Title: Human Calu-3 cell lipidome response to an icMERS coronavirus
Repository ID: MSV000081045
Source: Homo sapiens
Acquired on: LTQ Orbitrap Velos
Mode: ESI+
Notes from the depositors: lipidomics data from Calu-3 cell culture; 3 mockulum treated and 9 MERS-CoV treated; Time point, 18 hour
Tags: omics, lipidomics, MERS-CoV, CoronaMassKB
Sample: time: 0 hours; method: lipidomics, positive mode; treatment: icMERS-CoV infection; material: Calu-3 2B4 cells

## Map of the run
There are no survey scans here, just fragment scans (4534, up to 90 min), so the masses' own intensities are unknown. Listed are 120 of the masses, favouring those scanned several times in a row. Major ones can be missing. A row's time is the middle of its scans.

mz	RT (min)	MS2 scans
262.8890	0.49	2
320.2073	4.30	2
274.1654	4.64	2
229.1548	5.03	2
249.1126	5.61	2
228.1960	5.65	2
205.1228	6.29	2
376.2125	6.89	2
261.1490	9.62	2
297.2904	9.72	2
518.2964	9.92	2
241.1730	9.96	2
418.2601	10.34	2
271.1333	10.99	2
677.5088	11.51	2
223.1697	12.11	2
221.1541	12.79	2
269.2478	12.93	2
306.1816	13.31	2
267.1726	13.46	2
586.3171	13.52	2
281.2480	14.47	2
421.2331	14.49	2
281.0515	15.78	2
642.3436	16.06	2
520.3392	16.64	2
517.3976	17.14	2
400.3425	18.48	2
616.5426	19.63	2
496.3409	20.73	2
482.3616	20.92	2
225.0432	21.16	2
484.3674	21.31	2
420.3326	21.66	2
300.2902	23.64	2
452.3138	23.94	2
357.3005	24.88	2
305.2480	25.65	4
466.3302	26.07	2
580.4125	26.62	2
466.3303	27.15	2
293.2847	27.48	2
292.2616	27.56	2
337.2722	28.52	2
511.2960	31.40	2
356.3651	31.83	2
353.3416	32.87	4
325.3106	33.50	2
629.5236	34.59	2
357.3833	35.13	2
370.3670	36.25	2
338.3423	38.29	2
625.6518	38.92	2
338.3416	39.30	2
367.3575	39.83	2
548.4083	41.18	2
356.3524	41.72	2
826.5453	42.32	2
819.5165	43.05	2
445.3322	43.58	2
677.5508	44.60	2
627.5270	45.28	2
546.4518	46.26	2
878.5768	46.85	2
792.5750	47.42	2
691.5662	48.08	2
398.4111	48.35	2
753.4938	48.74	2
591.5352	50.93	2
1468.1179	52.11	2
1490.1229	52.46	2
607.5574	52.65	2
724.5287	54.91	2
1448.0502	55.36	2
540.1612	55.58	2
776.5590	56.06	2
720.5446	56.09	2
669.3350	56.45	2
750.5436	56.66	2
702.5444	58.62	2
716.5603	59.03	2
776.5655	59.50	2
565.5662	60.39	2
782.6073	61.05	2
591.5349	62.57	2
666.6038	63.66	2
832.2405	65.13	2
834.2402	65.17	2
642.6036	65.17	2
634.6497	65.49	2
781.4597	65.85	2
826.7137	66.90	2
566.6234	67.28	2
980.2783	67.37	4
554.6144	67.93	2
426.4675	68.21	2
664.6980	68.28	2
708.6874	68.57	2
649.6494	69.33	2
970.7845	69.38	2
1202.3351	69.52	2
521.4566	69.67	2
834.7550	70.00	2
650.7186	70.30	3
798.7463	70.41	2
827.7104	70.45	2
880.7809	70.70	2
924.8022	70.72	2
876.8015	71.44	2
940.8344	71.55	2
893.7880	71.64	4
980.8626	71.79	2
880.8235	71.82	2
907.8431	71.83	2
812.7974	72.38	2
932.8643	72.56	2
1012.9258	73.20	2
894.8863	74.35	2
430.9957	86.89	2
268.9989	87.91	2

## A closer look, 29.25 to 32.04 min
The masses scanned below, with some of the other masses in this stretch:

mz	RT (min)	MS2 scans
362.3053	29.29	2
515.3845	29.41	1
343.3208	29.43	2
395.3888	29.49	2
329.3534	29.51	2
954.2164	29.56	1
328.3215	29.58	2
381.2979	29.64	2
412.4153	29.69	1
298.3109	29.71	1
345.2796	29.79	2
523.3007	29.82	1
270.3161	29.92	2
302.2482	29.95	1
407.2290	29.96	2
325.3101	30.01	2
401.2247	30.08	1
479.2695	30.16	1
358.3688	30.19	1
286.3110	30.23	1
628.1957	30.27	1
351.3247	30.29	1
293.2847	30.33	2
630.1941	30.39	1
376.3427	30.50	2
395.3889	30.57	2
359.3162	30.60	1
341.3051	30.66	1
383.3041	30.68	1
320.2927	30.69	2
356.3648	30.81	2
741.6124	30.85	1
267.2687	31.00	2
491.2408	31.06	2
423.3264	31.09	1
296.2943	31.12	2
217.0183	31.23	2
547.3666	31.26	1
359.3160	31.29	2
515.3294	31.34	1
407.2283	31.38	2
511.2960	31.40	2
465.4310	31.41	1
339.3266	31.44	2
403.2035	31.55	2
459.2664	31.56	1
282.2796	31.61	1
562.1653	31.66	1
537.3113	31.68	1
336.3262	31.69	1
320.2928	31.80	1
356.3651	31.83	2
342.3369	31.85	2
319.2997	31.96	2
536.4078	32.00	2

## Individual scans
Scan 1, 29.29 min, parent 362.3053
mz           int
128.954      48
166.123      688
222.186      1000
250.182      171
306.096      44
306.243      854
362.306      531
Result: Composition C23H40NO2+; not identified further.
Fragment ions:
166.123 = C10H16NO+
222.186 = C14H24NO+
250.182 = C15H24NO2+
306.243 = C19H32NO2+ loss of C4H8
362.306 = C23H40NO2+ precursor

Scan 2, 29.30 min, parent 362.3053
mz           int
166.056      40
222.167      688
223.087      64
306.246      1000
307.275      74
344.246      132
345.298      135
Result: Tentative composition C23H40NO2+. Much of the strong signal is not assigned to this ion.

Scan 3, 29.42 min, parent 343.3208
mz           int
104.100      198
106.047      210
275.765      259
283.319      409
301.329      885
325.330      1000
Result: Tentative composition C21H43O3+. A better scan would help confirm this.

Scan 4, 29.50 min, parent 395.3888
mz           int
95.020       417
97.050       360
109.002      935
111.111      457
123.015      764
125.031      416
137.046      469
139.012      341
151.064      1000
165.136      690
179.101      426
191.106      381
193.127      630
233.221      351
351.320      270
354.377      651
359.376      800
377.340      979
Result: Composition C26H51O2+; not identified further. A better scan would help confirm this. Much of the strong signal is not assigned to this ion.

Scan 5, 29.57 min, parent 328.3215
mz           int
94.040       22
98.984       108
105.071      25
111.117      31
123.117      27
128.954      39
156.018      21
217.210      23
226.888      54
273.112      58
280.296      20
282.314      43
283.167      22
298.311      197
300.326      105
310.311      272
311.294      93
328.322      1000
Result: Composition C20H42NO2+; not identified further.
Ranked candidates for C20H41NO2 [M+H]+:
N,N-Dimethylsphingosine, CCCCCCCCCCCCCC=CC(O)C(CO)N(C)C, p=13%
2-aminoicosanoic acid, CCCCCCCCCCCCCCCCCCC(N)C(=O)O, p=8%
NAE 18:0, CCCCCCCCCCCCCCCCCC(=O)NCCO, p=6%
something else, p=73%
Fragment ions:
111.117 = C8H15+
123.117 = C9H15+
298.311 = C19H40NO+ loss of CH2O
300.326 = C19H42NO+ loss of CO
310.311 = C20H40NO+ loss of H2O
328.322 = C20H42NO2+ precursor

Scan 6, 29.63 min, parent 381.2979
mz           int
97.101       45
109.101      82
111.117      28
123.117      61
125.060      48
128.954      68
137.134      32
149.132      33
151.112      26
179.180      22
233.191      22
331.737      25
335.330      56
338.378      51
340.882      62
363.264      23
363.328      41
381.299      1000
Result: Fragments with one fitting formula: 151.112 C10H15O+, 149.132 C11H17+, 125.060 C7H9O2+, 123.117 C9H15+, 111.117 C8H15+, 109.101 C8H13+, 97.101 C7H13+.

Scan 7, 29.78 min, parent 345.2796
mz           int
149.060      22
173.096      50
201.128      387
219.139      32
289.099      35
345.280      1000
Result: Composition C23H37O2+; not identified further.
Fragment ions:
149.060 = C9H9O2+
173.096 = C12H13O+
201.128 = C14H17O+
219.139 = C14H19O2+
345.280 = C23H37O2+ precursor

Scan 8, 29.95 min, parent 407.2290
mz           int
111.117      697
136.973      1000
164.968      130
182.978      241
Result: Likely formula C20H38O4S2 ([M+H]+, ion C20H39O4S2+).
Ranked candidates for C20H38O4S2 [M+H]+:
CCCCC(CC)COC(=O)CSSCC(=O)OCC(CC)CCCC, p=26%
CC(C)CCCCCOC(=O)CSSCC(=O)OCCCCCC(C)C, p=12%
octyl 2-[(2-octoxy-2-oxoethyl)disulfanyl]acetate, CCCCCCCCOC(=O)CSSCC(=O)OCCCCCCCC, p=6%
something else, p=56%
Fragment ions:
111.117 = C8H15+
136.973 = C3H5O2S2+
164.968 = C4H5O3S2+
182.978 = C4H7O4S2+

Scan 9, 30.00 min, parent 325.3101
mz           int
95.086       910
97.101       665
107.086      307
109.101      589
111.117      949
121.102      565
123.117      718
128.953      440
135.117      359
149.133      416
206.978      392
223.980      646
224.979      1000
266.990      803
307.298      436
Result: Composition C21H41O2+; not identified further. A better scan would help confirm this.
Fragment ions:
95.086 = C7H11+
97.101 = C7H13+
107.086 = C8H11+
109.101 = C8H13+
111.117 = C8H15+
121.102 = C9H13+
123.117 = C9H15+
135.117 = C10H15+
149.133 = C11H17+

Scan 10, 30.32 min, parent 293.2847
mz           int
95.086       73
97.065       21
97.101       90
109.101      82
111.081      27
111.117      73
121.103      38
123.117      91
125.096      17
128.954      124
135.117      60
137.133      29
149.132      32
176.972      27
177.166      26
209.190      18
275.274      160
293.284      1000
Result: Composition C20H37O+; not identified further.
Fragment ions:
95.086 = C7H11+
97.065 = C6H9O+
97.101 = C7H13+
109.101 = C8H13+
111.081 = C7H11O+
111.117 = C8H15+
123.117 = C9H15+
125.096 = C8H13O+
135.117 = C10H15+
137.133 = C10H17+
149.132 = C11H17+
209.190 = C14H25O+ loss of C6H12
275.274 = C20H35+ loss of H2O
293.284 = C20H37O+ precursor

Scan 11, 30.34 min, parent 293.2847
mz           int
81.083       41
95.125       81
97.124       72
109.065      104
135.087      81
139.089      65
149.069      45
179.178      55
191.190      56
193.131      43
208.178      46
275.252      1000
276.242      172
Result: Composition C20H37O+; not identified further. A better scan would help confirm this. Much of the strong signal is not assigned to this ion.

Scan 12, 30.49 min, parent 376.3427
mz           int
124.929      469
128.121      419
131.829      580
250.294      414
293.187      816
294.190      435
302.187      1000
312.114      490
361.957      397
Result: Tentative composition C21H46NO4+. A better scan would help confirm this.

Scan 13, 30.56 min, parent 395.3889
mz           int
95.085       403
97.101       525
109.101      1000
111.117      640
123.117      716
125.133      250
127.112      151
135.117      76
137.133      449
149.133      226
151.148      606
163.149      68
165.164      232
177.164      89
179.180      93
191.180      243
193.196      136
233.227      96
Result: Likely formula C26H50O2 ([M+H]+, ion C26H51O2+).
Fragment ions:
95.085 = C7H11+
97.101 = C7H13+
109.101 = C8H13+
111.117 = C8H15+
123.117 = C9H15+
125.133 = C9H17+
127.112 = C8H15O+
135.117 = C10H15+
137.133 = C10H17+
149.133 = C11H17+
151.148 = C11H19+
163.149 = C12H19+
165.164 = C12H21+
177.164 = C13H21+
179.180 = C13H23+
191.180 = C14H23+
193.196 = C14H25+

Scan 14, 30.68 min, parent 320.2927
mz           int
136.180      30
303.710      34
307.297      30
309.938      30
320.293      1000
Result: Tentative composition C19H39NNaO+. Another ion of the same compound would help confirm this.

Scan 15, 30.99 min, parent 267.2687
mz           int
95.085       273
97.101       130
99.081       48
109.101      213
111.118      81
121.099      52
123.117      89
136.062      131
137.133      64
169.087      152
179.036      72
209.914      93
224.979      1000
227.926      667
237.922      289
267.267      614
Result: Fragments with one fitting formula: 137.133 C10H17+, 123.117 C9H15+, 111.118 C8H15+, 109.101 C8H13+, 97.101 C7H13+, 95.085 C7H11+.

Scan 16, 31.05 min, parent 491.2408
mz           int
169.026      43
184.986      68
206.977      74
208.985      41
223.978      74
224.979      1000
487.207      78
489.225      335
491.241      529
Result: Tentative composition C25H35N2O8+. A better scan would help confirm this.

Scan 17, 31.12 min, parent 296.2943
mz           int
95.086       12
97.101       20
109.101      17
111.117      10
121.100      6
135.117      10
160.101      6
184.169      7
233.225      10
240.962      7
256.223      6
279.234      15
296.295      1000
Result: Tentative composition C19H38NO+.
Fragment ions:
95.086 = C7H11+
97.101 = C7H13+
109.101 = C8H13+
111.117 = C8H15+
135.117 = C10H15+
184.169 = C11H22NO+
296.295 = C19H38NO+ precursor

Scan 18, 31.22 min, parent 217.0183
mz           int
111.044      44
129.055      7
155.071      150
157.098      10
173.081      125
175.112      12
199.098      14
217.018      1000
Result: Fragments with one fitting formula: 111.044 C6H7O2+.

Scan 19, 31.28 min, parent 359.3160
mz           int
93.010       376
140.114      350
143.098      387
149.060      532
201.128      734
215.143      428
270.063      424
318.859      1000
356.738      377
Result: Tentative composition C21H43O4+. Another ion of the same compound would help confirm this.

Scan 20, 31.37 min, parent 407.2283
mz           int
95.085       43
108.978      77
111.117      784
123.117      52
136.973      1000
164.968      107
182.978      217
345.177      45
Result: Likely formula C20H38O4S2 ([M+H]+, ion C20H39O4S2+).
Ranked candidates for C20H38O4S2 [M+H]+:
CCCCC(CC)COC(=O)CSSCC(=O)OCC(CC)CCCC, p=26%
CC(C)CCCCCOC(=O)CSSCC(=O)OCCCCCC(C)C, p=12%
octyl 2-[(2-octoxy-2-oxoethyl)disulfanyl]acetate, CCCCCCCCOC(=O)CSSCC(=O)OCCCCCCCC, p=6%
something else, p=56%
Fragment ions:
95.085 = C7H11+
108.978 = C2H5OS2+
111.117 = C8H15+
123.117 = C9H15+
136.973 = C3H5O2S2+
164.968 = C4H5O3S2+
182.978 = C4H7O4S2+

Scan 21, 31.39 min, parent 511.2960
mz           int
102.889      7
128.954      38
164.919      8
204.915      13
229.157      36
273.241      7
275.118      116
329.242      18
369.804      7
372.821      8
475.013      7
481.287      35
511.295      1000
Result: Likely formula C29H45O4P ([M+Na]+, ion C29H45NaO4P+). Another ion of the same compound would help confirm this.
Fragment ions:
229.157 = C14H22NaO+
481.287 = C28H43NaO3P+ loss of CH2O
511.295 = C29H45NaO4P+ precursor

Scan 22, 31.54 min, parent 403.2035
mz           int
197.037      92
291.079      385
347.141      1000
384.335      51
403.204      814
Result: Tentative composition C23H32O4P+.
Ranked candidates for C23H31O4P [M+H]+:
Cc1cc2c(c(C(C)(C)C)c1)OP(=O)(O)Oc1c(cc(C)cc1C(C)(C)C)C2, p=27%
something else, p=73%
Fragment ions:
197.037 = C9H10O3P+
291.079 = C15H16O4P+
347.141 = C19H24O4P+ loss of C4H8
403.204 = C23H32O4P+ precursor

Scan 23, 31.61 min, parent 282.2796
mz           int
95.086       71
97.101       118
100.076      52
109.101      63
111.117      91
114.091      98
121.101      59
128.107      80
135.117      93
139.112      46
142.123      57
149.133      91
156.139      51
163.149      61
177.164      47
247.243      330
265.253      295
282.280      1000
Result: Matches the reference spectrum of FA 18:1 amide: C18H35NO, ion [M+H]+.
Fragment ions:
95.086 = C7H11+
97.101 = C7H13+
100.076 = C5H10NO+
109.101 = C8H13+
111.117 = C8H15+
114.091 = C6H12NO+
121.101 = C9H13+
128.107 = C7H14NO+
135.117 = C10H15+
139.112 = C9H15O+
142.123 = C8H16NO+
149.133 = C11H17+
156.139 = C9H18NO+
247.243 = C18H31+ loss of H2O + NH3
265.253 = C18H33O+ loss of NH3
282.280 = C18H36NO+ precursor

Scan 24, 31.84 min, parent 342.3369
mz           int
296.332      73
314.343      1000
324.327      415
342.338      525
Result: Likely formula C21H43NO2 ([M+H]+, ion C21H44NO2+).
Fragment ions:
296.332 = C20H42N+ loss of CH2O2
314.343 = C20H44NO+ loss of CO
324.327 = C21H42NO+ loss of H2O
342.338 = C21H44NO2+ precursor

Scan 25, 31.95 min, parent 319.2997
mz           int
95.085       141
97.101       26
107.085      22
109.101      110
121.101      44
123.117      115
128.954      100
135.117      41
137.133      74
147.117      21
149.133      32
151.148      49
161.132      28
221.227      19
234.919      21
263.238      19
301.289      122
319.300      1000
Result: Composition C22H39O+; not identified further. Class: Fatty Acyls.
Fragment ions:
95.085 = C7H11+
97.101 = C7H13+
107.085 = C8H11+
109.101 = C8H13+
121.101 = C9H13+
123.117 = C9H15+
135.117 = C10H15+
137.133 = C10H17+
147.117 = C11H15+
149.133 = C11H17+
151.148 = C11H19+
161.132 = C12H17+
221.227 = C16H29+ loss of C6H10O
263.238 = C18H31O+ loss of C4H8
301.289 = C22H37+ loss of H2O
319.300 = C22H39O+ precursor

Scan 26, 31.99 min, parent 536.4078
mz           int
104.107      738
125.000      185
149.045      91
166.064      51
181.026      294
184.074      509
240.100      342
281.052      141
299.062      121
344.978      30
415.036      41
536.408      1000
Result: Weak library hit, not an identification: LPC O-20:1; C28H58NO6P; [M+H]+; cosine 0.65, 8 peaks. Ranked ion formulas (unconfirmed): C28H59NO6P+, score 0.70. The first would be C28H58NO6P as [M+H]+. If C28H59NO6P+: peaks explained: 240.100 C8H19NO5P+, 184.074 C5H15NO4P+, 181.026 C5H10O5P+, 166.064 C5H13NO3P+, 125.000 C2H6O4P+, 104.107 C5H14NO+.

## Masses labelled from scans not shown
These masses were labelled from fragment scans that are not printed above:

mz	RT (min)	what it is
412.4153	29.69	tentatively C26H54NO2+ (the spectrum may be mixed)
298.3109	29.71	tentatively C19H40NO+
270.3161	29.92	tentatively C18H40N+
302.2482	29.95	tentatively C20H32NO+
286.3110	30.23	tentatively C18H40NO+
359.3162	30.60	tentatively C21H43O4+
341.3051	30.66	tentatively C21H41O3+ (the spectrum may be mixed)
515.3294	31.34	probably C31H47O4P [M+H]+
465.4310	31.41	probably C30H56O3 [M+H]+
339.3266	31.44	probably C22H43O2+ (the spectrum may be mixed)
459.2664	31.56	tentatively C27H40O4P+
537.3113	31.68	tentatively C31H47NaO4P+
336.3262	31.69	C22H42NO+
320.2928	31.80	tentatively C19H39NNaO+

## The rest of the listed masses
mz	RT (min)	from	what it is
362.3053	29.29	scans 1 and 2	C23H40NO2+
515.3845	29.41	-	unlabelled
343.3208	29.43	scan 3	tentatively C21H43O3+
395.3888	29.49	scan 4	probably C26H51O2+ (the spectrum may be mixed)
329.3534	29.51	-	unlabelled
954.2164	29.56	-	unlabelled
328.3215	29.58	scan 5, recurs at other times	C20H42NO2+ (perhaps background, or a peak's tail)
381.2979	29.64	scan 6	unlabelled
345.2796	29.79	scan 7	C23H37O2+
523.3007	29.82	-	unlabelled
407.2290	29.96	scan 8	probably C20H38O4S2 [M+H]+
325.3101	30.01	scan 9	probably C21H41O2+
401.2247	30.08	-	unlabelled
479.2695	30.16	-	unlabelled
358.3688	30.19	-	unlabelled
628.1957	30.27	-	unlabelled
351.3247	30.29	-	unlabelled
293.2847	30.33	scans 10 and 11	C20H37O+
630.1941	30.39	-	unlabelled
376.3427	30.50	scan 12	tentatively C21H46NO4+
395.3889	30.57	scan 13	probably C26H50O2 [M+H]+
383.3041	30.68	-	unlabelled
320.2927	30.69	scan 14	tentatively C19H39NNaO+
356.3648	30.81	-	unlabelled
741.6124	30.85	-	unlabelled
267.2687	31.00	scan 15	unlabelled
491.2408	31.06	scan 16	tentatively C25H35N2O8+
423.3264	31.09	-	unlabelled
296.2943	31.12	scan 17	tentatively C19H38NO+
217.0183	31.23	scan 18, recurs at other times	unlabelled (perhaps background, or a peak's tail)
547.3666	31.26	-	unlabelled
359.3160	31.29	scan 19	tentatively C21H43O4+
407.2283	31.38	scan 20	probably C20H38O4S2 [M+H]+
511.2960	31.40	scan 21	probably C29H45O4P [M+Na]+
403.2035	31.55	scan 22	tentatively C23H32O4P+
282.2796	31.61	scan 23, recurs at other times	putatively FA 18:1 amide, C18H35NO [M+H]+, usually a lab contaminant (perhaps background, or a peak's tail)
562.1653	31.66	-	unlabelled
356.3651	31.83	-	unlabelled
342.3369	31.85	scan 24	probably C21H43NO2 [M+H]+
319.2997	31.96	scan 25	C22H39O+
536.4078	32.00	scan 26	unlabelled